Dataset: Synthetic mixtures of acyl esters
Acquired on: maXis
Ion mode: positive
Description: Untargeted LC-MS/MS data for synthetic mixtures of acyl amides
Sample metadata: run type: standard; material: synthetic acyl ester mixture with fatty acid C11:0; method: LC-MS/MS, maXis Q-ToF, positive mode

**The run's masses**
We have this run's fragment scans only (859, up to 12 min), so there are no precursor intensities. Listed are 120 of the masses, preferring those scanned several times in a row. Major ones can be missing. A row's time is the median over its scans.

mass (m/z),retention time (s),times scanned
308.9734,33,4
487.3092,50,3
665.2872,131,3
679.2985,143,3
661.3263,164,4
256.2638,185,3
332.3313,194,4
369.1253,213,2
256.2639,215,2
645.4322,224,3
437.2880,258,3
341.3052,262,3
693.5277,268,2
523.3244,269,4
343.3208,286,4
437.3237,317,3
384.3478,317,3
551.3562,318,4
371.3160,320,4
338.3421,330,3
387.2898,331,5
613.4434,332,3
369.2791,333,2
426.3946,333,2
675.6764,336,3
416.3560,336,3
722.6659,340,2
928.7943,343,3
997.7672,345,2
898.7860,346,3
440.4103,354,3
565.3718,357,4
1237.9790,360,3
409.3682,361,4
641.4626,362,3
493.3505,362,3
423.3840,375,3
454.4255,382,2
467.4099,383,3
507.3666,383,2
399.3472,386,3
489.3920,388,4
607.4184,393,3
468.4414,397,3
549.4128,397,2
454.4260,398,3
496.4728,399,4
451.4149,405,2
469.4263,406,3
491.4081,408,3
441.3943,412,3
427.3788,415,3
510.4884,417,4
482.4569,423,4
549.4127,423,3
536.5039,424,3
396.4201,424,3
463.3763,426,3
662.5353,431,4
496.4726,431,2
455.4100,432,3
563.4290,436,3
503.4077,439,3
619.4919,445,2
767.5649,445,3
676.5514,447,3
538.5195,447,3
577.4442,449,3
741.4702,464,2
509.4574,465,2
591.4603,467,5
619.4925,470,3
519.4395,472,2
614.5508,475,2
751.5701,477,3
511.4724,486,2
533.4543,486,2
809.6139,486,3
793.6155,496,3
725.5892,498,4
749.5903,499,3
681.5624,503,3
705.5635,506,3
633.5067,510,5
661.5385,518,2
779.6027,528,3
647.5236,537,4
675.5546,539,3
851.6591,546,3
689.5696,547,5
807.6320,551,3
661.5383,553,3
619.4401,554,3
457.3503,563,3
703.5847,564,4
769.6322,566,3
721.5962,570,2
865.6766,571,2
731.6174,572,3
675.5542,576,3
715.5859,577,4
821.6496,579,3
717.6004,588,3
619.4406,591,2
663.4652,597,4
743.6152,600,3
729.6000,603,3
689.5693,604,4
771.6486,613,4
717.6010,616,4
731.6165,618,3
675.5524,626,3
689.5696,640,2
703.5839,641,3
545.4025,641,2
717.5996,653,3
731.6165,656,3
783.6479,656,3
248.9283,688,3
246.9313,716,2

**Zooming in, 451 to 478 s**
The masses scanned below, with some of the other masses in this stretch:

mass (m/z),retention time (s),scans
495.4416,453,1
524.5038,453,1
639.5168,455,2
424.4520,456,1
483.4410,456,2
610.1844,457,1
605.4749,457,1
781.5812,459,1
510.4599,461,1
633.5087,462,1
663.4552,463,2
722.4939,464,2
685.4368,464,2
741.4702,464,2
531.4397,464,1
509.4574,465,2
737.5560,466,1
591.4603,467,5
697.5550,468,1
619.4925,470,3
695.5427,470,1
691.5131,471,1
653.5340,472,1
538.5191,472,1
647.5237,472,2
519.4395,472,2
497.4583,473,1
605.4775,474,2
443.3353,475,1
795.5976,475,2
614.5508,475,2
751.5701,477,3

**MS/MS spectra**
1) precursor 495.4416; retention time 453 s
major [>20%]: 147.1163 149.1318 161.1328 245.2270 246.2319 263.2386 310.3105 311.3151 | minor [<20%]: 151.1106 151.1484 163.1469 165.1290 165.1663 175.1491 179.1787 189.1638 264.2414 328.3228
The ion is C31H59O4+. A better scan would help confirm this.

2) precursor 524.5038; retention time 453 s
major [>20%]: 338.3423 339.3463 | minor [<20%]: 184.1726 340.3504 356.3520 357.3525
The ion is C33H66NO3+.
Assigned peaks:
  356.3520 C22H46NO2+
  338.3423 C22H44NO+

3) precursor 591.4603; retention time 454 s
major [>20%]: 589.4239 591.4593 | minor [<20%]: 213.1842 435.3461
Best ion formula, uncertain: C34H64NaO6+. Another ion of the same compound would help confirm this.

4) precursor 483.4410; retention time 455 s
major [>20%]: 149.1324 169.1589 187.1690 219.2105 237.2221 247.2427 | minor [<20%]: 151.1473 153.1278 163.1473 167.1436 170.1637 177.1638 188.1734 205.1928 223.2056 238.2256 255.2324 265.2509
C30H59O4+; most likely C30H58O4 as [M+H]+. No structure assigned. Class: Fatty Acyls.
Assigned peaks:
  255.2324 C16H31O2+
  247.2427 C18H31+
  237.2221 C16H29O+
  223.2056 C15H27O+
  219.2105 C16H27+
  187.1690 C11H23O2+
  177.1638 C13H21+
  169.1589 C11H21O+
  167.1436 C11H19O+
  163.1473 C12H19+
  153.1278 C10H17O+
  151.1473 C11H19+
  149.1324 C11H17+
Possible structures for C30H58O4 [M+H]+ (probability):
  0.15 9-undecanoyloxynonadecanoic acid, CCCCCCCCCCC(=O)OC(CCCCCCCCCC)CCCCCCCC(=O)O
  0.08 CCCCCCCCCCCCCCCCC(CC(=O)O)OC(=O)CCCCCCCCCC (in silico)
  0.06 CCCCCCCCCCC(=O)OC(CCCCCCC)CCCCCCCCCCC(=O)O
  0.71 something else

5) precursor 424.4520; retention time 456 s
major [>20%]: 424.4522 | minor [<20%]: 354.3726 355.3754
C28H58NO+; most likely C28H57NO as [M+H]+. No structure assigned. A better scan would help confirm this.
Assigned peaks:
  424.4522 C28H58NO+ (precursor)
  354.3726 C23H48NO+ (loss of C5H10)
Possible structures for C28H57NO [M+H]+ (probability):
  0.27 N-pentyltricosanamide, CCCCCCCCCCCCCCCCCCCCCCC(=O)NCCCCC
  0.05 CCCCCCCCCCCCCCCCCCCCCCC(=O)NCCC(C)C (in silico)
  0.68 something else

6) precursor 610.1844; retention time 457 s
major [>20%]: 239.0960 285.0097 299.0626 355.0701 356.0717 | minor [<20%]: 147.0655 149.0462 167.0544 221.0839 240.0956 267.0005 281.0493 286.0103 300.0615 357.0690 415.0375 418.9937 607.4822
Low-mass fragments fit 149.0462 C6H5N4O+, 147.0655 C6H11O4+. Formula: undetermined. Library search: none.

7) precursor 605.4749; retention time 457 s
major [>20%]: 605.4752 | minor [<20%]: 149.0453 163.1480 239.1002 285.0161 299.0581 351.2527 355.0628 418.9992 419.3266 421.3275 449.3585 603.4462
Best ion formula, uncertain: C35H66NaO6+. A better scan would help confirm this.

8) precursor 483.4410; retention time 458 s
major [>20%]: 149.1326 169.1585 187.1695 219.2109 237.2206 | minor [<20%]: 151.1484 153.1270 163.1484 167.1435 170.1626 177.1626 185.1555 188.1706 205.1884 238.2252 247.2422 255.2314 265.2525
C30H59O4+; most likely C30H58O4 as [M+H]+. No structure assigned. Class: Fatty Acyls.
Assigned peaks:
  265.2525 C18H33O+
  255.2314 C16H31O2+
  247.2422 C18H31+
  237.2206 C16H29O+
  219.2109 C16H27+
  187.1695 C11H23O2+
  169.1585 C11H21O+
  167.1435 C11H19O+
  163.1484 C12H19+
  153.1270 C10H17O+
  151.1484 C11H19+
  149.1326 C11H17+
Possible structures for C30H58O4 [M+H]+ (probability):
  0.15 9-undecanoyloxynonadecanoic acid, CCCCCCCCCCC(=O)OC(CCCCCCCCCC)CCCCCCCC(=O)O
  0.08 CCCCCCCCCCCCCCCCC(CC(=O)O)OC(=O)CCCCCCCCCC (in silico)
  0.06 CCCCCCCCCCC(=O)OC(CCCCCCC)CCCCCCCCCCC(=O)O
  0.71 something else

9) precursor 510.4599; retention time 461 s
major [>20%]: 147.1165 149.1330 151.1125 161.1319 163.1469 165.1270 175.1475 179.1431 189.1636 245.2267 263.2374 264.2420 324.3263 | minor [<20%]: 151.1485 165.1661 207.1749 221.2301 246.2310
Low-mass fragments fit 151.1485 C11H19+, 149.1330 C11H17+, 147.1165 C11H15+. Formula: undetermined. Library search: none.

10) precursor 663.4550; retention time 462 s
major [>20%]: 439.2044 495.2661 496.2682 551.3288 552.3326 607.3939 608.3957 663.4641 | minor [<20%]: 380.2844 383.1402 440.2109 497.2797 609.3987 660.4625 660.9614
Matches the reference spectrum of Tris(2,4-di-tert-butylphenyl)phosphate. Formula C42H63O4P, ion [M+H]+, structure P(=O)(Oc1ccc(C(C)(C)C)cc1C(C)(C)C)(Oc1ccc(C(C)(C)C)cc1C(C)(C)C)Oc1ccc(C(C)(C)C)cc1C(C)(C)C.
Assigned peaks:
  551.3288 C34H48O4P+
  495.2661 C30H40O4P+
  439.2044 C26H32O4P+
  383.1402 C22H24O4P+

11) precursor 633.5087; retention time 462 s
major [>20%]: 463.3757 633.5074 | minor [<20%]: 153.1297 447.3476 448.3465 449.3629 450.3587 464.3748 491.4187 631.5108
Best ion formula, uncertain: C37H70NaO6+. A better scan would help confirm this.
Assigned peaks:
  633.5074 C37H70NaO6+ (precursor)
  463.3757 C27H52NaO4+
  449.3629 C28H49O4+

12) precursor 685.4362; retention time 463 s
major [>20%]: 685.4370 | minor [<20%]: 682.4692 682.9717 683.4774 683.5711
Appears at about the same time as scan 10, and together they fit one molecule, C42H63O4P, as [M+H]+ there and [M+Na]+ here. That would make the ion C42H63NaO4P+.

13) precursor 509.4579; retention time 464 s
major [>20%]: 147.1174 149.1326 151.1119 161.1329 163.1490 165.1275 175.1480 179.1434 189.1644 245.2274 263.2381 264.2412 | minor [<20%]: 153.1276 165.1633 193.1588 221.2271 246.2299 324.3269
The ion is C32H61O4+. Class: Fatty Acyls.
Assigned peaks:
  263.2381 C18H31O+
  245.2274 C18H29+
  221.2271 C16H29+
  193.1588 C13H21O+
  189.1644 C14H21+
  179.1434 C12H19O+
  175.1480 C13H19+
  165.1633 C12H21+
  165.1275 C11H17O+
  163.1490 C12H19+
  161.1329 C12H17+
  153.1276 C10H17O+
  151.1119 C10H15O+
  149.1326 C11H17+
  147.1174 C11H15+

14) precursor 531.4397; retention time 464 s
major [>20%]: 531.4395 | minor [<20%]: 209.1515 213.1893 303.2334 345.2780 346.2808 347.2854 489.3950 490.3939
Best ion formula, uncertain: C32H60NaO4+.

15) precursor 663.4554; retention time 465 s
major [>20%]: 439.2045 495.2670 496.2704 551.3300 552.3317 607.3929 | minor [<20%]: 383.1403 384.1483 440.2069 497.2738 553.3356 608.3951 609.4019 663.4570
C42H63O4P, seen as [M+H]+. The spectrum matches Tris(2,4-di-tert-butylphenyl)phosphate, CC(C)(C)c1ccc(OP(=O)(Oc2ccc(C(C)(C)C)cc2C(C)(C)C)Oc2ccc(C(C)(C)C)cc2C(C)(C)C)c(C(C)(C)C)c1 (MSI level 2). Compound class: Organic phosphoric acids and derivatives.
Assigned peaks:
  663.4570 C42H64O4P+ (precursor)
  607.3929 C38H56O4P+ (loss of C4H8)
  551.3300 C34H48O4P+
  495.2670 C30H40O4P+
  439.2045 C26H32O4P+
  383.1403 C22H24O4P+

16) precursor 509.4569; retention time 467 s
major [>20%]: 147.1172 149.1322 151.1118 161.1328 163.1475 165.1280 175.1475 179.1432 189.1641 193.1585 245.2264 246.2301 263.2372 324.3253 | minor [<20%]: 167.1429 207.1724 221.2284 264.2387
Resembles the [M+H]+ spectrum of Ricinoleic acid-C10:0 (CCCCCCCCCC(=O)OC(CC=CCCCCCCCC(=O)O)CCCCCC, m/z 453.3938); the precursor differs by +C4H8. Likely C32H60O4, observed as [M+H]+. Most simply C4H8 more (longer chain), position undetermined.
Assigned peaks:
  263.2372 C18H31O+
  245.2264 C18H29+
  193.1585 C13H21O+
  189.1641 C14H21+
  179.1432 C12H19O+
  175.1475 C13H19+
  167.1429 C11H19O+
  165.1280 C11H17O+
  163.1475 C12H19+
  161.1328 C12H17+
  151.1118 C10H15O+
  149.1322 C11H17+
  147.1172 C11H15+

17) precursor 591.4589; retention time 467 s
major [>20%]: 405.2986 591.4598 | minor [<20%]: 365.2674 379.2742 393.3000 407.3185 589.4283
Best ion formula, uncertain: C34H64NaO6+.
Assigned peaks:
  591.4598 C34H64NaO6+ (precursor)
  405.2986 C23H42NaO4+
  393.3000 C24H41O4+

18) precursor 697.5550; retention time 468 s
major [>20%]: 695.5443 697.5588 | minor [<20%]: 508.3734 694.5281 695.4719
Likely inorganic or metal-containing ion.

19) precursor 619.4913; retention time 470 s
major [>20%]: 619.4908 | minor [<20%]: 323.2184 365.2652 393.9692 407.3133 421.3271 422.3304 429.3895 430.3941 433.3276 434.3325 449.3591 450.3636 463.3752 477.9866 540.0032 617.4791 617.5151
Best ion formula, uncertain: C36H68NaO6+.

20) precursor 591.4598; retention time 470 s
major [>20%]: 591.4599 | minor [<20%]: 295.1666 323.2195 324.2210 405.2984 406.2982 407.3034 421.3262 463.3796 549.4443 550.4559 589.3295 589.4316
Best ion formula, uncertain: C34H64NaO6+.
Assigned peaks:
  591.4599 C34H64NaO6+ (precursor)
  463.3796 C29H51O4+
  405.2984 C23H42NaO4+
  323.2195 C17H32NaO4+

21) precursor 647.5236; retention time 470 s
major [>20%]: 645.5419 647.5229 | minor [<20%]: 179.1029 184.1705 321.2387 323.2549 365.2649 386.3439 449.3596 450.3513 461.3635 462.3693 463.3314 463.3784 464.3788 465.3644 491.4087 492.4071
Best ion formula, uncertain: C38H72NaO6+. A better scan would help confirm this.

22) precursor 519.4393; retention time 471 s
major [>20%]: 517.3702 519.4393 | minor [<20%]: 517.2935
Best ion formula, uncertain: C31H60NaO4+. Another ion of the same compound would help confirm this.

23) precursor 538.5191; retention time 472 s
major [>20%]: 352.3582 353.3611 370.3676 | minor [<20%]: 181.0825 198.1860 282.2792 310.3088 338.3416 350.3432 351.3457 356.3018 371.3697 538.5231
C34H68NO3+; most likely C34H67NO3 as [M+H]+. No structure assigned. Class: Fatty Acyls.
Assigned peaks:
  538.5231 C34H68NO3+ (precursor)
  370.3676 C23H48NO2+
  352.3582 C23H46NO+
  350.3432 C23H44NO+
  338.3416 C22H44NO+

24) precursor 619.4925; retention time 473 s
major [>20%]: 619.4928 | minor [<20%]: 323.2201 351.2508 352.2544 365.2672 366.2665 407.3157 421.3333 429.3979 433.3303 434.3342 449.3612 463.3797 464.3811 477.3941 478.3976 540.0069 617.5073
Best ion formula, uncertain: C36H68NaO6+.
Assigned peaks:
  619.4928 C36H68NaO6+ (precursor)
  477.3941 C30H53O4+
  463.3797 C29H51O4+
  433.3303 C25H46NaO4+
  407.3157 C25H43O4+
  365.2672 C20H38NaO4+
  351.2508 C19H36NaO4+
  323.2201 C17H32NaO4+

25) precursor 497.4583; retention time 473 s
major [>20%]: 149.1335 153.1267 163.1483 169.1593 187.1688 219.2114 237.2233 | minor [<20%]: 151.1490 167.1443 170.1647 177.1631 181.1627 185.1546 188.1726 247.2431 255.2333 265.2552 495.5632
The ion is C31H61O4+.
Assigned peaks:
  247.2431 C18H31+
  219.2114 C16H27+
  187.1688 C11H23O2+
  185.1546 C11H21O2+
  177.1631 C13H21+
  169.1593 C11H21O+
  163.1483 C12H19+
  153.1267 C10H17O+
  151.1490 C11H19+
  149.1335 C11H17+

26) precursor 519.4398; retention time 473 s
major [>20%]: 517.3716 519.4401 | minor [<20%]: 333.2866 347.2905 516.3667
Best ion formula, uncertain: C31H60NaO4+. Another ion of the same compound would help confirm this.

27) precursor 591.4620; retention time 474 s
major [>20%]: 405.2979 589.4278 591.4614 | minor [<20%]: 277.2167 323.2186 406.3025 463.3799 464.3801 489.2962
Best ion formula, uncertain: C34H64NaO6+.
Assigned peaks:
  591.4614 C34H64NaO6+ (precursor)
  463.3799 C29H51O4+
  405.2979 C23H42NaO4+
  323.2186 C17H32NaO4+
  277.2167 C18H29O2+

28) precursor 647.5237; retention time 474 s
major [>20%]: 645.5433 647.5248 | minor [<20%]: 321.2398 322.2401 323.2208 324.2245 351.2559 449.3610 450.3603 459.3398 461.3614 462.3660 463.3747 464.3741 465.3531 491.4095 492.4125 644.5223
Best ion formula, uncertain: C38H72NaO6+. A better scan would help confirm this.
Assigned peaks:
  647.5248 C38H72NaO6+ (precursor)
  491.4095 C31H55O4+
  463.3747 C27H52NaO4+
  461.3614 C27H50NaO4+
  323.2208 C19H31O4+
  321.2398 C18H34NaO3+

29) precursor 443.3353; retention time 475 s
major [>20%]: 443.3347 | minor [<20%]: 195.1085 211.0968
Likely siloxane background ion. A better scan would help confirm this.

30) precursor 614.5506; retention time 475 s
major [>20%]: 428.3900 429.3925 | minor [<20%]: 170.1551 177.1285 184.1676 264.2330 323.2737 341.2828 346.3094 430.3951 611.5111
C40H72NO3+; most likely C40H71NO3 as [M+H]+. No structure assigned.
Assigned peaks:
  428.3900 C29H50NO+

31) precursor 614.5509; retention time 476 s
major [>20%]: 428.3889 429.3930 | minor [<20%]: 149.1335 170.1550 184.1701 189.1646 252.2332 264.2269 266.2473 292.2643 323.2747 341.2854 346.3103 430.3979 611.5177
C40H72NO3+; most likely C40H71NO3 as [M+H]+. No structure assigned.
Assigned peaks:
  428.3889 C29H50NO+

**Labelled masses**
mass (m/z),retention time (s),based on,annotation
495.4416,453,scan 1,probably C31H59O4+
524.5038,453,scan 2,C33H66NO3+
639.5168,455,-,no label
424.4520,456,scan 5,probably C28H57NO [M+H]+
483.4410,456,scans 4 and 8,probably C30H58O4 [M+H]+
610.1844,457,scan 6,no label
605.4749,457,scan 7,tentatively C35H66NaO6+
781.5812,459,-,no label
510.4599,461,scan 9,no label
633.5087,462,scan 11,tentatively C37H70NaO6+
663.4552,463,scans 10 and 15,"putatively Tris(2,4-di-tert-butylphenyl)phosphate, C42H63O4P [M+H]+, usually a lab contaminant"
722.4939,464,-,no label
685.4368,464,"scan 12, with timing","probably [M+Na]+ of the molecule that gives 663.4552 (putatively Tris(2,4-di-tert-butylphenyl)phosphate), usually a lab contaminant"
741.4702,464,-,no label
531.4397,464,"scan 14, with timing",probably [M+Na]+ of the molecule that gives 509.4574 (C32H60O4)
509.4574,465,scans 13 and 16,probably C32H60O4 [M+H]+
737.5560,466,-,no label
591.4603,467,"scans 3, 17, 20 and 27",tentatively C34H64NaO6+
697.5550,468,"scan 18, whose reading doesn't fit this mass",no label
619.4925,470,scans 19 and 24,tentatively C36H68NaO6+
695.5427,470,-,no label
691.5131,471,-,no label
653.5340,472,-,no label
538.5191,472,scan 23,probably C34H67NO3 [M+H]+
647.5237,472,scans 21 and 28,tentatively C38H72NaO6+
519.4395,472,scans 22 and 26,tentatively C31H60NaO4+
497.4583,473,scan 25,C31H61O4+
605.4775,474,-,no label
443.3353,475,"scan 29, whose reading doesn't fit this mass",no label
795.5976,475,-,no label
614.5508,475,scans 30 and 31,probably C40H71NO3 [M+H]+
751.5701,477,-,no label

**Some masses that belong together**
- At 463 s, 2 masses probably come from one molecule, putatively Tris(2,4-di-tert-butylphenyl)phosphate (C42H63O4P), usually a lab contaminant: 663.4552 [M+H]+ and 685.4368 [M+Na]+.
- At 465 s, 2 masses probably come from one molecule, C32H60O4: 509.4574 [M+H]+ and 531.4397 [M+Na]+.